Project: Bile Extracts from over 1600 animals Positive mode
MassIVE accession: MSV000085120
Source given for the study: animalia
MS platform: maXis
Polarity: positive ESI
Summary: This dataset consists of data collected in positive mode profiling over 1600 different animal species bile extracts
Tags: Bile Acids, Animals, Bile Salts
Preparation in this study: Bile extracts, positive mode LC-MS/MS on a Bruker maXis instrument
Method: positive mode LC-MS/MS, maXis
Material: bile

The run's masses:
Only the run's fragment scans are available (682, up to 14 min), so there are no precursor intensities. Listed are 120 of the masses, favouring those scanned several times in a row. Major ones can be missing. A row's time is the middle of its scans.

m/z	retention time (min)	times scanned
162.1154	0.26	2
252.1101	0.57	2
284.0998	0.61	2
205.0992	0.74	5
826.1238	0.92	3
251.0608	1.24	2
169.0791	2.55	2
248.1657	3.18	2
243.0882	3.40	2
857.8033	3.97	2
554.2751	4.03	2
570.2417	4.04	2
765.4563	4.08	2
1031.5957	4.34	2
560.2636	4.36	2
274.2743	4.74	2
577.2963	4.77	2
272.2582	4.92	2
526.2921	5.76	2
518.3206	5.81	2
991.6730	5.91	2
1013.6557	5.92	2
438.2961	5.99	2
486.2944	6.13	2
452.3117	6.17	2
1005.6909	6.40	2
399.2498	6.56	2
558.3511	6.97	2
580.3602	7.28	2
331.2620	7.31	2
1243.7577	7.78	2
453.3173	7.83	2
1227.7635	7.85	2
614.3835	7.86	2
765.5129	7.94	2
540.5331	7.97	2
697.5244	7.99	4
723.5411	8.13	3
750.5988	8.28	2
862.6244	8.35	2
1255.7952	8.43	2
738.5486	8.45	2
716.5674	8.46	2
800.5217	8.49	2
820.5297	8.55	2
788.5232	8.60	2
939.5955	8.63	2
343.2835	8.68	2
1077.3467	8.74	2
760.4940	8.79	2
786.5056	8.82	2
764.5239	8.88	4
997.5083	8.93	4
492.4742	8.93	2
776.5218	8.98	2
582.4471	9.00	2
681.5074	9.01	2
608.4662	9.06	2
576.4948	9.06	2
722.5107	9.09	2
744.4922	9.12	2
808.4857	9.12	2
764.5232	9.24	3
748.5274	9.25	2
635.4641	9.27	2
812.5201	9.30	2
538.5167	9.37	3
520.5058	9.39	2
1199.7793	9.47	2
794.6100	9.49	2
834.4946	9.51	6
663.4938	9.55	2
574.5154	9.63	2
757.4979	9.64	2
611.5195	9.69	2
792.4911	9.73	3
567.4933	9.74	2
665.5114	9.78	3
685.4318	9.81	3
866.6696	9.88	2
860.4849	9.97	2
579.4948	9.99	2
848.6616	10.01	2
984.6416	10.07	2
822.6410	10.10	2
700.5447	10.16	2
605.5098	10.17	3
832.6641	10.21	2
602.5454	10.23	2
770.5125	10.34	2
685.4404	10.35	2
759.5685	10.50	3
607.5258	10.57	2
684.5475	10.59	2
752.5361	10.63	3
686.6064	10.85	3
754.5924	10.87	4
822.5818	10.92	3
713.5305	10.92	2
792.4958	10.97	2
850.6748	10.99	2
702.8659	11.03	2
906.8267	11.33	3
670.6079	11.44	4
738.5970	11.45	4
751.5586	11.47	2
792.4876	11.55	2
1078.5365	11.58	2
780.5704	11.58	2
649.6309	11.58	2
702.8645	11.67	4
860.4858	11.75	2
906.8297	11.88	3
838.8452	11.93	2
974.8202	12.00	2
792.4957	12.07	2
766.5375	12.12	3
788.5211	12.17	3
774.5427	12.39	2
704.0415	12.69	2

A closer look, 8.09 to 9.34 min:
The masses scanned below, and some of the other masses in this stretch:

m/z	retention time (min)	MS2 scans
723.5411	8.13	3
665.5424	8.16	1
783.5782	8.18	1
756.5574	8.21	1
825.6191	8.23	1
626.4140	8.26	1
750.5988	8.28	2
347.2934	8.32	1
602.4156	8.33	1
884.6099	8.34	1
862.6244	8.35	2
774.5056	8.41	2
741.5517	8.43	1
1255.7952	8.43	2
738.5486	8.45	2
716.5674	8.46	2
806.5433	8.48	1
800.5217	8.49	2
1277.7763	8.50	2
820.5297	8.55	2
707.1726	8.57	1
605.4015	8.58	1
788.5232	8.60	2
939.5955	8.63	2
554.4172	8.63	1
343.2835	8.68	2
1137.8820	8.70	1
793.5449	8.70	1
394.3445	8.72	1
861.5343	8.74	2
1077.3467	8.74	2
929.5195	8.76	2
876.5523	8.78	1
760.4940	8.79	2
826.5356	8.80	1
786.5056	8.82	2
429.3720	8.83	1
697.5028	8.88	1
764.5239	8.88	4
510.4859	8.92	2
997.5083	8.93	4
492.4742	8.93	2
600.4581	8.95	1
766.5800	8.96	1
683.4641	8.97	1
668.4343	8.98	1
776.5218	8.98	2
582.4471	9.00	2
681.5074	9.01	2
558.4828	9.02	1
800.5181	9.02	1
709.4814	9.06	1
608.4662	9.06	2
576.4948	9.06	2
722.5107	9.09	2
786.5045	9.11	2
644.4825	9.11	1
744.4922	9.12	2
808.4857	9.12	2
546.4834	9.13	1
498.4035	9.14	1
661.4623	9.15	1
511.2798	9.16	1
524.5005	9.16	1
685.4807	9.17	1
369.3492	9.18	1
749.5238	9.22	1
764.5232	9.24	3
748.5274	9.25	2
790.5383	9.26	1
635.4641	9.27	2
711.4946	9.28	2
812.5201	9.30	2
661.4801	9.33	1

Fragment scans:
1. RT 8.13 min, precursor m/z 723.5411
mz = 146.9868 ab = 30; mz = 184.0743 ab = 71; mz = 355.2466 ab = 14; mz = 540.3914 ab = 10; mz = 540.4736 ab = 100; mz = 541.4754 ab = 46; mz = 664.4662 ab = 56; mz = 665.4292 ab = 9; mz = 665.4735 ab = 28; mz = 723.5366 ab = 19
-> Likely formula C39H77N2O6P ([M+Na]+, ion C39H77N2NaO6P+). Likely class: Sphingolipids.
Assigned peaks:
  540.4736 = C34H63NNaO2+
  664.4662 = C36H68NNaO6P+
  723.5366 = C39H77N2NaO6P+ (precursor)

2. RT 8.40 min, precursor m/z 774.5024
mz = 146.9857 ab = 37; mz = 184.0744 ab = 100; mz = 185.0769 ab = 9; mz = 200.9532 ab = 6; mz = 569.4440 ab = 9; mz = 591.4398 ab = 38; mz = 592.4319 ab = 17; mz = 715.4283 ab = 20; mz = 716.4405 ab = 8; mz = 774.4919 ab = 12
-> Ion formula C42H74NNaO8P+; adduct and structure open. Likely class: Glycerophospholipids.
Assigned peaks:
  715.4283 = C39H65NaO8P+

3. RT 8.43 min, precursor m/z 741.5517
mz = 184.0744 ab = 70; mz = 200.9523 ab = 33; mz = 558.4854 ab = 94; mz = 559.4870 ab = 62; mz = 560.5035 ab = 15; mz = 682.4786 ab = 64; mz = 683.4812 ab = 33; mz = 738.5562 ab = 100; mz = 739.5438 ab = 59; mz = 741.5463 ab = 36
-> Ion formula probably C39H79N2NaO7P+. This scan alone may not settle the call.
Assigned peaks:
  682.4786 = C36H70NNaO7P+
  741.5463 = C39H79N2NaO7P+ (precursor)

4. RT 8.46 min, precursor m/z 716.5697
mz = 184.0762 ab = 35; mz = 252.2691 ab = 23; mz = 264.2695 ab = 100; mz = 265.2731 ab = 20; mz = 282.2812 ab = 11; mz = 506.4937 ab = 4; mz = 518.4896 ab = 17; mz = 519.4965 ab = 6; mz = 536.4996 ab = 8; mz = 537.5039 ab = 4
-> Level 3: C40H77NO9 | [M+H]+ | HexCer 34:1;O3 or isomer. Sum composition; the individual chains are not resolved. (hexosylceramide).
Assigned peaks:
  184.0762 = C12H10NO+
  252.2691 = C17H34N+
  264.2695 = C18H34N+
  282.2812 = C18H36NO+
  506.4937 = C33H64NO2+

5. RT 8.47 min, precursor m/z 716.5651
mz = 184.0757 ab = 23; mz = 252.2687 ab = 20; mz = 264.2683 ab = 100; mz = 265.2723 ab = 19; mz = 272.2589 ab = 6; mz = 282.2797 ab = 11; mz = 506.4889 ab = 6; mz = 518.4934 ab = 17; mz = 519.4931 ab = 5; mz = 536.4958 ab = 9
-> Likely formula C40H77NO9 ([M+H]+, ion C40H78NO9+). Likely class: Sphingolipids.
Assigned peaks:
  184.0757 = C12H10NO+
  252.2687 = C17H34N+
  264.2683 = C18H34N+
  272.2589 = C16H34NO2+
  282.2797 = C18H36NO+
  518.4934 = C34H64NO2+
  519.4931 = C38H63+

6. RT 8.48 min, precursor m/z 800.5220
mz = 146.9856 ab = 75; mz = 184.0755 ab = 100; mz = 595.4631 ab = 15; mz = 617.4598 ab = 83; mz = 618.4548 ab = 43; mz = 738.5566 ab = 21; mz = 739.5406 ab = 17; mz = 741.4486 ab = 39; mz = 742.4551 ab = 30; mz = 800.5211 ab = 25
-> Ion formula C44H76NNaO8P+; adduct and structure open. Likely class: Glycerophospholipids.
Assigned peaks:
  184.0755 = C12H10NO+
  617.4598 = C41H61O4+
  741.4486 = C41H67NaO8P+
  742.4551 = C41H68NaO8P+•
  800.5211 = C44H76NNaO8P+ (precursor)

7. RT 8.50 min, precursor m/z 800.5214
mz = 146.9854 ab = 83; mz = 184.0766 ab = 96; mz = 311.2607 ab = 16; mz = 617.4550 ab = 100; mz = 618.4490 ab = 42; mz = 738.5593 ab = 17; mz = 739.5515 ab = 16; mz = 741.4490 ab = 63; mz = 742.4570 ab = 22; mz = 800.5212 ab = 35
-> Ion formula C44H76NNaO8P+; adduct and structure open. Likely class: Glycerophospholipids.
Assigned peaks:
  184.0766 = C12H10NO+
  311.2607 = C22H33N+•
  741.4490 = C41H67NaO8P+
  742.4570 = C41H68NaO8P+•
  800.5212 = C44H76NNaO8P+ (precursor)

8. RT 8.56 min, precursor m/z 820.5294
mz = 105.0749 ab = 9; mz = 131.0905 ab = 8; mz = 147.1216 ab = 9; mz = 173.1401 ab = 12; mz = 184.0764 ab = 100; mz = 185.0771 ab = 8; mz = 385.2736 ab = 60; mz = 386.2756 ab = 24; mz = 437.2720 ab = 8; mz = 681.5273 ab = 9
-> Ion formula probably C42H79NO12P+.
Assigned peaks:
  184.0764 = C12H10NO+
  681.5273 = C40H73O8+

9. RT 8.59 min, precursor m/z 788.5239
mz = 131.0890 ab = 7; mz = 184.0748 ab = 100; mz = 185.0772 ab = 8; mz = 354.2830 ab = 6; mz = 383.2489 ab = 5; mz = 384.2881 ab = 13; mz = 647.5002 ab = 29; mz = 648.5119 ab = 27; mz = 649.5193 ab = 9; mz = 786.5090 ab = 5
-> Ion formula C45H75NO8P+; adduct and structure open. Likely class: Glycerophospholipids.
Assigned peaks:
  184.0748 = C12H10NO+
  648.5119 = C39H71NO4P+
  649.5193 = C43H69O4+

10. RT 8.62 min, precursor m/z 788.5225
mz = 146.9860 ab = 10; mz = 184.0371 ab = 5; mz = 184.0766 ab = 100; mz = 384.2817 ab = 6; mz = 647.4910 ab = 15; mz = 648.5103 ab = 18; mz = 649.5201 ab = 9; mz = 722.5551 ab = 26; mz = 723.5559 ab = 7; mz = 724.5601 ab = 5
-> Ion formula probably C45H75NO8P+. Likely class: Glycerophospholipids. This scan alone may not settle the call.
Assigned peaks:
  184.0371 = C4H11NO5P+
  184.0766 = C12H10NO+
  648.5103 = C39H71NO4P+
  649.5201 = C43H69O4+

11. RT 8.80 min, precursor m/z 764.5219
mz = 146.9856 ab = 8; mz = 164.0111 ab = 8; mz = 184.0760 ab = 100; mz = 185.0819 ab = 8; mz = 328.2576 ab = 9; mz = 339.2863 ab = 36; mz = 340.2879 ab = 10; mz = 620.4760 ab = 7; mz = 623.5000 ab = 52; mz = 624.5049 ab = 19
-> Ion formula C43H75NO8P+; adduct and structure open. Likely class: Glycerophospholipids.
Assigned peaks:
  164.0111 = C4H7NO4P+
  184.0760 = C12H10NO+

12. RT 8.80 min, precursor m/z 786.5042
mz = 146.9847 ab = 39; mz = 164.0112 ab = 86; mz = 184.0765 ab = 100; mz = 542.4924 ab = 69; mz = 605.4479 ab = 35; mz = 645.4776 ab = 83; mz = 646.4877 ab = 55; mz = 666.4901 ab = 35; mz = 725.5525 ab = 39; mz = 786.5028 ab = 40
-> Ion formula C43H74NNaO8P+; adduct and structure open. Likely class: Glycerophospholipids. This ion alone may not settle the call.
Assigned peaks:
  146.9847 = C4H4O4P+
  184.0765 = C12H10NO+
  646.4877 = C42H64NO4+
  786.5028 = C43H74NNaO8P+ (precursor)

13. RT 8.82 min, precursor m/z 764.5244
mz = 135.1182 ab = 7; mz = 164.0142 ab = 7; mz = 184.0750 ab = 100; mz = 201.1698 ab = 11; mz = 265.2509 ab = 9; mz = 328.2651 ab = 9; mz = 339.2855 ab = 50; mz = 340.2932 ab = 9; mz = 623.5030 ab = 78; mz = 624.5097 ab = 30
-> Ion formula C43H75NO8P+; adduct and structure open. Likely class: Glycerophospholipids.
Assigned peaks:
  184.0750 = C12H10NO+
  265.2509 = C18H33O+
  328.2651 = C22H34NO+
  623.5030 = C41H67O4+
  624.5097 = C37H71NO4P+

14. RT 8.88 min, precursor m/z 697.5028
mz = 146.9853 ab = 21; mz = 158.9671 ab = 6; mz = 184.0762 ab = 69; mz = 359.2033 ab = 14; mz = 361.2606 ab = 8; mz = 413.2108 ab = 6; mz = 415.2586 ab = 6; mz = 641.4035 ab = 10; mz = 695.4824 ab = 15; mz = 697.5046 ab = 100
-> Unknown.

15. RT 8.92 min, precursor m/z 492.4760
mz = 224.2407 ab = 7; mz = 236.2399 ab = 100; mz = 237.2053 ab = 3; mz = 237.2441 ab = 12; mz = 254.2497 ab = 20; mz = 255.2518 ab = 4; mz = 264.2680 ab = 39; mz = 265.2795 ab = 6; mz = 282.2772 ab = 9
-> Lipid: Cer 18:1;O2/14:0 (C32H63NO3, [M+H-H2O]+). Double-bond positions are not determined.
Assigned peaks:
  254.2497 = C16H32NO+
  264.2680 = C18H34N+

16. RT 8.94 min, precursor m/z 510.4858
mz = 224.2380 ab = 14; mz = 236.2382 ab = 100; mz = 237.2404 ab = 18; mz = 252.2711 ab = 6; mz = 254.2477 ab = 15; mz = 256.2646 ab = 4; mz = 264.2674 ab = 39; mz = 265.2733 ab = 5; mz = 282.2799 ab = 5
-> Elutes with scan 15, and the two masses fit one molecule, C32H63NO3, as [M+H-H2O]+ there and [M+H]+ here. Level 3: Cer 32:1;O2 | C32H63NO3 | [M+H]+. Sum composition; the individual chains are not resolved.
Assigned peaks:
  224.2380 = C15H30N+
  236.2382 = C16H30N+
  254.2477 = C16H32NO+
  256.2646 = C16H34NO+
  264.2674 = C18H34N+
  282.2799 = C18H36NO+

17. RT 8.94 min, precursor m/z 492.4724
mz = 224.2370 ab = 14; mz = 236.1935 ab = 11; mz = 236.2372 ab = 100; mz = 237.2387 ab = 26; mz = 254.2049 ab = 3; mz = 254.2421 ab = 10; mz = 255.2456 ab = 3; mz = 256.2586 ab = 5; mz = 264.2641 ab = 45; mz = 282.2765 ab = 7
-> Ion formula probably C32H62NO2+. This ion alone may not settle the call.
Assigned peaks:
  224.2370 = C15H30N+
  236.2372 = C16H30N+

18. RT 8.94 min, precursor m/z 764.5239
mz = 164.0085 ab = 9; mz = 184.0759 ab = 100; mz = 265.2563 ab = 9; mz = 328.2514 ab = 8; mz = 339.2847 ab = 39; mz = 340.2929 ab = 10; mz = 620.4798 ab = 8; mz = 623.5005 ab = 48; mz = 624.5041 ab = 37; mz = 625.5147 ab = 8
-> Ion formula C43H75NO8P+; adduct and structure open. Likely class: Glycerophospholipids.
Assigned peaks:
  184.0759 = C12H10NO+
  620.4798 = C37H67NO4P+

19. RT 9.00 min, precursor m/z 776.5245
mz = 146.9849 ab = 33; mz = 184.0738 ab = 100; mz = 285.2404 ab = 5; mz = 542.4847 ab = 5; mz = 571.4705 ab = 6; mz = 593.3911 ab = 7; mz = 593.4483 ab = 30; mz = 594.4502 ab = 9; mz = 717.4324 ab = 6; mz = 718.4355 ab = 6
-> Ion formula probably C44H75NO8P+. This scan alone may not settle the call.
Assigned peaks:
  146.9849 = C4H4O4P+
  184.0738 = C5H15NO4P+
  571.4705 = C37H63O4+

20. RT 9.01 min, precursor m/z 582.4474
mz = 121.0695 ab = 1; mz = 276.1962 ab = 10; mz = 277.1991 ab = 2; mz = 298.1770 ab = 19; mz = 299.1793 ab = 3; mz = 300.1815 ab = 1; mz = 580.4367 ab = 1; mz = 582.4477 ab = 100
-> Likely formula C35H61NO4 ([M+Na]+, ion C35H61NNaO4+).
Assigned peaks:
  276.1962 = C17H26NO2+
  298.1770 = C17H25NNaO2+
  582.4477 = C35H61NNaO4+ (precursor)

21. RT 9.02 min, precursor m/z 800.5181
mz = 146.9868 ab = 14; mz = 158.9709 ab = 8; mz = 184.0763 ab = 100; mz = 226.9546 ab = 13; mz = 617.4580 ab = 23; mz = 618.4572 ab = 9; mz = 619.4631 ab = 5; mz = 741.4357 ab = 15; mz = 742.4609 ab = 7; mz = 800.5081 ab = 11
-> Ion formula C44H76NNaO8P+; adduct and structure open. Likely class: Glycerophospholipids.
Assigned peaks:
  184.0763 = C12H10NO+

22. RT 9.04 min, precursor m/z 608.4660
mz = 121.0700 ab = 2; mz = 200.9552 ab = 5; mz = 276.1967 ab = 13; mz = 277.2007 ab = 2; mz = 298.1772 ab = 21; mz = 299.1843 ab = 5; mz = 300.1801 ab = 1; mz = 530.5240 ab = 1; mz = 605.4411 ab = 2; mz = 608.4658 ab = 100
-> Ion formula probably C32H67NO7P+. This scan alone may not settle the call.
Assigned peaks:
  276.1967 = C17H26NO2+
  298.1772 = C12H29NO5P+
  608.4658 = C32H67NO7P+ (precursor)

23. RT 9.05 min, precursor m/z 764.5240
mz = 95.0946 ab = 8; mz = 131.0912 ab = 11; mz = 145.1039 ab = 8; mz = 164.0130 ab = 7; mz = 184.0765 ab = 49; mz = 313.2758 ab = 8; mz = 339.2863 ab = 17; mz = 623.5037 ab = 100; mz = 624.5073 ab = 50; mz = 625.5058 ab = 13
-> Ion formula C43H75NO8P+; adduct and structure open. Likely class: Glycerophospholipids.
Assigned peaks:
  184.0765 = C12H10NO+
  623.5037 = C41H67O4+

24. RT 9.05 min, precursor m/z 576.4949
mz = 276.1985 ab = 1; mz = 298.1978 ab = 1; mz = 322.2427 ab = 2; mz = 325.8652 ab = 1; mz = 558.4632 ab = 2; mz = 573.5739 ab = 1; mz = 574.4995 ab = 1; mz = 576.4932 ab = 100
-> Ion formula C34H67NNaO4+; adduct and structure open. This ion alone may not settle the call.

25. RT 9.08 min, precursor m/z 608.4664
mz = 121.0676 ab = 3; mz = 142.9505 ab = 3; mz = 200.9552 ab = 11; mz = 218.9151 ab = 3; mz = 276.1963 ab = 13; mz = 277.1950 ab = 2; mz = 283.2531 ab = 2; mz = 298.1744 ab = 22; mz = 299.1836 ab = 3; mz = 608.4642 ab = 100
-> Ion formula probably C32H67NO7P+. This scan alone may not settle the call.

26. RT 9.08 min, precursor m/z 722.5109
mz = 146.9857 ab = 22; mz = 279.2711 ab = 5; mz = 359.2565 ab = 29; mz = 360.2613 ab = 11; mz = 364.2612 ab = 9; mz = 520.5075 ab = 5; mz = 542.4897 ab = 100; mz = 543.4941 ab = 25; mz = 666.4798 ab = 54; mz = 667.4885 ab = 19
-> Ion formula C41H73NO7P+; adduct and structure open. This scan alone may not settle the call.

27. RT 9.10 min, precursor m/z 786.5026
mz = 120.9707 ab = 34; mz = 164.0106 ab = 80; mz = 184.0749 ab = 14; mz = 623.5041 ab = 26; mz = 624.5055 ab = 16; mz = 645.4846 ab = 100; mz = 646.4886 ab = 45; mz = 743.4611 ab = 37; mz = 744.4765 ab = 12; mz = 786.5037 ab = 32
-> Ion formula C43H74NNaO8P+; adduct and structure open. Likely class: Glycerophospholipids.
Assigned peaks:
  184.0749 = C12H10NO+
  645.4846 = C41H66NaO4+
  743.4611 = C41H69NaO8P+
  786.5037 = C43H74NNaO8P+ (precursor)

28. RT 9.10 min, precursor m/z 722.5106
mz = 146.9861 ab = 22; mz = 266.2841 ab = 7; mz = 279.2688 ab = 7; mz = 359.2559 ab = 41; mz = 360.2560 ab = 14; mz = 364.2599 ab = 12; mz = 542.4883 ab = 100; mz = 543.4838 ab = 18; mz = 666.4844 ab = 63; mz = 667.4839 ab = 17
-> Ion formula C41H73NO7P+; adduct and structure open. Likely class: Glycerophospholipids.
Assigned peaks:
  266.2841 = C18H36N+
  279.2688 = C19H35O+
  359.2559 = C23H35O3+
  360.2560 = C22H34NO3+
  364.2599 = C18H39NO4P+
  666.4844 = C38H69NO6P+

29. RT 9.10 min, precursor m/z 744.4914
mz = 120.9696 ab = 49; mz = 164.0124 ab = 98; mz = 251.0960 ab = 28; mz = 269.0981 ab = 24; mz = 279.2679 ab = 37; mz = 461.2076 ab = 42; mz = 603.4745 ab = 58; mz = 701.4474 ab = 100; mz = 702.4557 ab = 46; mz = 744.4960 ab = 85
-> Ion formula C41H72NNaO7P+; adduct and structure open. Likely class: Glycerophospholipids.
Assigned peaks:
  120.9696 = C2H2O4P+
  461.2076 = C23H35NaO6P+
  603.4745 = C39H64NaO3+
  701.4474 = C39H67NaO7P+
  702.4557 = C39H68NaO7P+•
  744.4960 = C41H72NNaO7P+ (precursor)

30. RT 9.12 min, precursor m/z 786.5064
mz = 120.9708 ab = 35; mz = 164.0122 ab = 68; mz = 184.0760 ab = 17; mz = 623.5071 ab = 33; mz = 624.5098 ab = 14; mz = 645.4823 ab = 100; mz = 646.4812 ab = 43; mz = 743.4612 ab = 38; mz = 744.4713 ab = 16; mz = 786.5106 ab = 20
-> Ion formula C43H74NNaO8P+; adduct and structure open. Likely class: Glycerophospholipids.
Assigned peaks:
  184.0760 = C12H10NO+
  623.5071 = C41H67O4+
  743.4612 = C41H69NaO8P+
  744.4713 = C41H70NaO8P+•
  786.5106 = C43H74NNaO8P+ (precursor)

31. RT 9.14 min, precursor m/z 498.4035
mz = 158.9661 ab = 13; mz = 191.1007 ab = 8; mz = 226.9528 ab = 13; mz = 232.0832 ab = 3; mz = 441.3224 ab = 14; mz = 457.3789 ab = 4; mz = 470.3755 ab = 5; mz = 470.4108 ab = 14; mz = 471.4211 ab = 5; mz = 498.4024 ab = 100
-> Mass differences fit CO to 470.4108, C2H4 to 470.3755.

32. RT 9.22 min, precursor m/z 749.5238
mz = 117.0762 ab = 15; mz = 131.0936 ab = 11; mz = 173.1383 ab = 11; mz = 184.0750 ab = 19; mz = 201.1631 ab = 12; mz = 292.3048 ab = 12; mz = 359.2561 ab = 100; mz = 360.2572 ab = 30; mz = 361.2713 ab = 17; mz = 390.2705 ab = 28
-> Ion formula probably C43H75NO7P+. The selected precursor is its M+1 isotope peak.

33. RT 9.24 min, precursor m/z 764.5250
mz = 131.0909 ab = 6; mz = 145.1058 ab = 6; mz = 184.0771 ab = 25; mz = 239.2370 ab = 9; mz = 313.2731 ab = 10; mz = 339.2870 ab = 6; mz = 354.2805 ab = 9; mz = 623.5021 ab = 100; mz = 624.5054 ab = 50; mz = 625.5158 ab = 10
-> Ion formula C43H75NO8P+; adduct and structure open.

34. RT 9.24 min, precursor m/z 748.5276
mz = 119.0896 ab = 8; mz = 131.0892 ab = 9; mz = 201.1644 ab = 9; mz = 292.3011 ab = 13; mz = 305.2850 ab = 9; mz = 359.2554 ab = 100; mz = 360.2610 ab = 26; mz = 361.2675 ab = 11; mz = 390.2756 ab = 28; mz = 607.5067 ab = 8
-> Ion formula C43H75NO7P+; adduct and structure open.

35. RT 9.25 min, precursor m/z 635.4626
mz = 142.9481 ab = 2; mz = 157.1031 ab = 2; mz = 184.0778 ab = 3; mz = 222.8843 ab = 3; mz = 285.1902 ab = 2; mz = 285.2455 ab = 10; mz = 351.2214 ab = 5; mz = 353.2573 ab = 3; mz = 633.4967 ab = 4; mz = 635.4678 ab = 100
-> Ion formula probably C39H64NaO5+. This ion alone may not settle the call.

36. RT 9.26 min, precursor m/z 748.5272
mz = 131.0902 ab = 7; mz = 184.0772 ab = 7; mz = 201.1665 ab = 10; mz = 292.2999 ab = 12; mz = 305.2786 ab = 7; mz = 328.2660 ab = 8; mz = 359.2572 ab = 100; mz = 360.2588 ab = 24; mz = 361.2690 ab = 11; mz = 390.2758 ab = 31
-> Ion formula C43H75NO7P+; adduct and structure open. Likely class: Glycerophospholipids.
Assigned peaks:
  292.2999 = C20H38N+
  328.2660 = C22H34NO+
  359.2572 = C23H35O3+
  390.2758 = C20H41NO4P+

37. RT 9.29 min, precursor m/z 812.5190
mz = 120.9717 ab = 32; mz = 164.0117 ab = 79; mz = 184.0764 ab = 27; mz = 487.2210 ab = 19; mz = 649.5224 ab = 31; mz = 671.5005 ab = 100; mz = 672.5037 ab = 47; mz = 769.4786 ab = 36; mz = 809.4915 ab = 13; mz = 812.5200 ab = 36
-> Ion formula C45H76NNaO8P+; adduct and structure open. Likely class: Glycerophospholipids.
Assigned peaks:
  184.0764 = C12H10NO+
  487.2210 = C25H37NaO6P+
  649.5224 = C43H69O4+
  671.5005 = C43H68NaO4+
  769.4786 = C43H71NaO8P+
  812.5200 = C45H76NNaO8P+ (precursor)

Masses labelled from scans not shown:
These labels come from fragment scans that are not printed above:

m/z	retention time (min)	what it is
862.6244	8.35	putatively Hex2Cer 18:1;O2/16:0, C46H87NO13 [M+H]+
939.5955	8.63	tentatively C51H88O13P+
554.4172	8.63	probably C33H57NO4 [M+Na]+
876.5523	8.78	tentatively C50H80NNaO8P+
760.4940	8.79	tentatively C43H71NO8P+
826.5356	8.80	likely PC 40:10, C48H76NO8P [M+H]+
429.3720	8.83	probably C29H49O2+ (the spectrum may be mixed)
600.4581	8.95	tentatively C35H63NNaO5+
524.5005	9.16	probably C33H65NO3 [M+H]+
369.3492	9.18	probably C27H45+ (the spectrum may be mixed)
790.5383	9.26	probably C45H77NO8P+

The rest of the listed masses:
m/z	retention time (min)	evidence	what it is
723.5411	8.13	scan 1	probably C39H77N2O6P [M+Na]+
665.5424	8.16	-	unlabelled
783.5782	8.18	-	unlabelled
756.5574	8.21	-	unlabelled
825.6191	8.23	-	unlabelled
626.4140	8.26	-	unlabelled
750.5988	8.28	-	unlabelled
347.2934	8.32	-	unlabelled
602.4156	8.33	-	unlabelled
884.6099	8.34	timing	probably [M+Na]+ of the molecule that gives 862.6244 (putatively Hex2Cer 18:1;O2/16:0)
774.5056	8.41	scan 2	C42H74NNaO8P+
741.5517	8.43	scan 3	tentatively C39H79N2NaO7P+
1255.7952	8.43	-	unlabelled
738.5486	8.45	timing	probably [M+Na]+ of the molecule that gives 716.5674 (tentatively HexCer 34:1;O3 or an isomer)
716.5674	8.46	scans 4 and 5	tentatively HexCer 34:1;O3 or an isomer, C40H77NO9 [M+H]+
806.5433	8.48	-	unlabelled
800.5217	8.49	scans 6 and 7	C44H76NNaO8P+
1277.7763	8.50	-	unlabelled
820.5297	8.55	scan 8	tentatively C42H79NO12P+
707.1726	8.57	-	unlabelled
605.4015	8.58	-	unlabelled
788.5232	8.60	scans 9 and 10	C45H75NO8P+
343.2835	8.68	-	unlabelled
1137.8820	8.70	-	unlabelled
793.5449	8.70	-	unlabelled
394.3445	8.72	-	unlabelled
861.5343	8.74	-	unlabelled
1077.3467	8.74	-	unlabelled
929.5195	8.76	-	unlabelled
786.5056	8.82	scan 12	probably C43H74NNaO8P+
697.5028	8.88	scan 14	unlabelled
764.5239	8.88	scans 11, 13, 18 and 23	C43H75NO8P+
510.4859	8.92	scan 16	Cer 32:1;O2, C32H63NO3 [M+H]+
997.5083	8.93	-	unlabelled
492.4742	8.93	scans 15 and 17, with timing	probably [M+H-H2O]+ of the molecule that gives 510.4859 (Cer 32:1;O2)
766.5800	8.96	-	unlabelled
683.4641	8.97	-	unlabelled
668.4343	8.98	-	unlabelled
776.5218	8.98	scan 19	tentatively C44H75NO8P+
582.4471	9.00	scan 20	probably C35H61NO4 [M+Na]+
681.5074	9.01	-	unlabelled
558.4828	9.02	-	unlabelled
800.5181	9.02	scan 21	C44H76NNaO8P+
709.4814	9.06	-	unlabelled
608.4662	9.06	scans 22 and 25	tentatively C32H67NO7P+
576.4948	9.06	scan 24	probably C34H67NNaO4+
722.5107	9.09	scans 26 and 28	probably C41H73NO7P+
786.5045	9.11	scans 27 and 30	C43H74NNaO8P+
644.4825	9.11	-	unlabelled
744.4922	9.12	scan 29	C41H72NNaO7P+
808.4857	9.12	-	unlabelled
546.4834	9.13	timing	probably [M+Na]+ of the molecule that gives 524.5005 (C33H65NO3)
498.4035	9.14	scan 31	unlabelled
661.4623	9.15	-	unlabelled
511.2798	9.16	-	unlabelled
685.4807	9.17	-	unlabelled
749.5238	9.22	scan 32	perhaps an isotope peak of C43H75NO7P+
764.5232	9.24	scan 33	probably C43H75NO8P+
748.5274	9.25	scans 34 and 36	probably C43H75NO7P+
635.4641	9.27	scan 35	tentatively C39H64NaO5+
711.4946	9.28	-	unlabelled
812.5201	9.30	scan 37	C45H76NNaO8P+
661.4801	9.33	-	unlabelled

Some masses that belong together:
- At 8.35 min, 2 masses probably come from one molecule, putatively Hex2Cer 18:1;O2/16:0 (C46H87NO13): 862.6244 [M+H]+ and 884.6099 [M+Na]+.
- At 8.46 min, 2 masses probably come from one molecule, tentatively HexCer 34:1;O3 or an isomer (C40H77NO9): 716.5674 [M+H]+ and 738.5486 [M+Na]+.
- At 8.92 min, 2 masses probably come from one molecule, Cer 32:1;O2 (C32H63NO3): 510.4859 [M+H]+ and 492.4742 [M+H-H2O]+.
- At 9.16 min, 2 masses probably come from one molecule, C33H65NO3: 524.5005 [M+H]+ and 546.4834 [M+Na]+.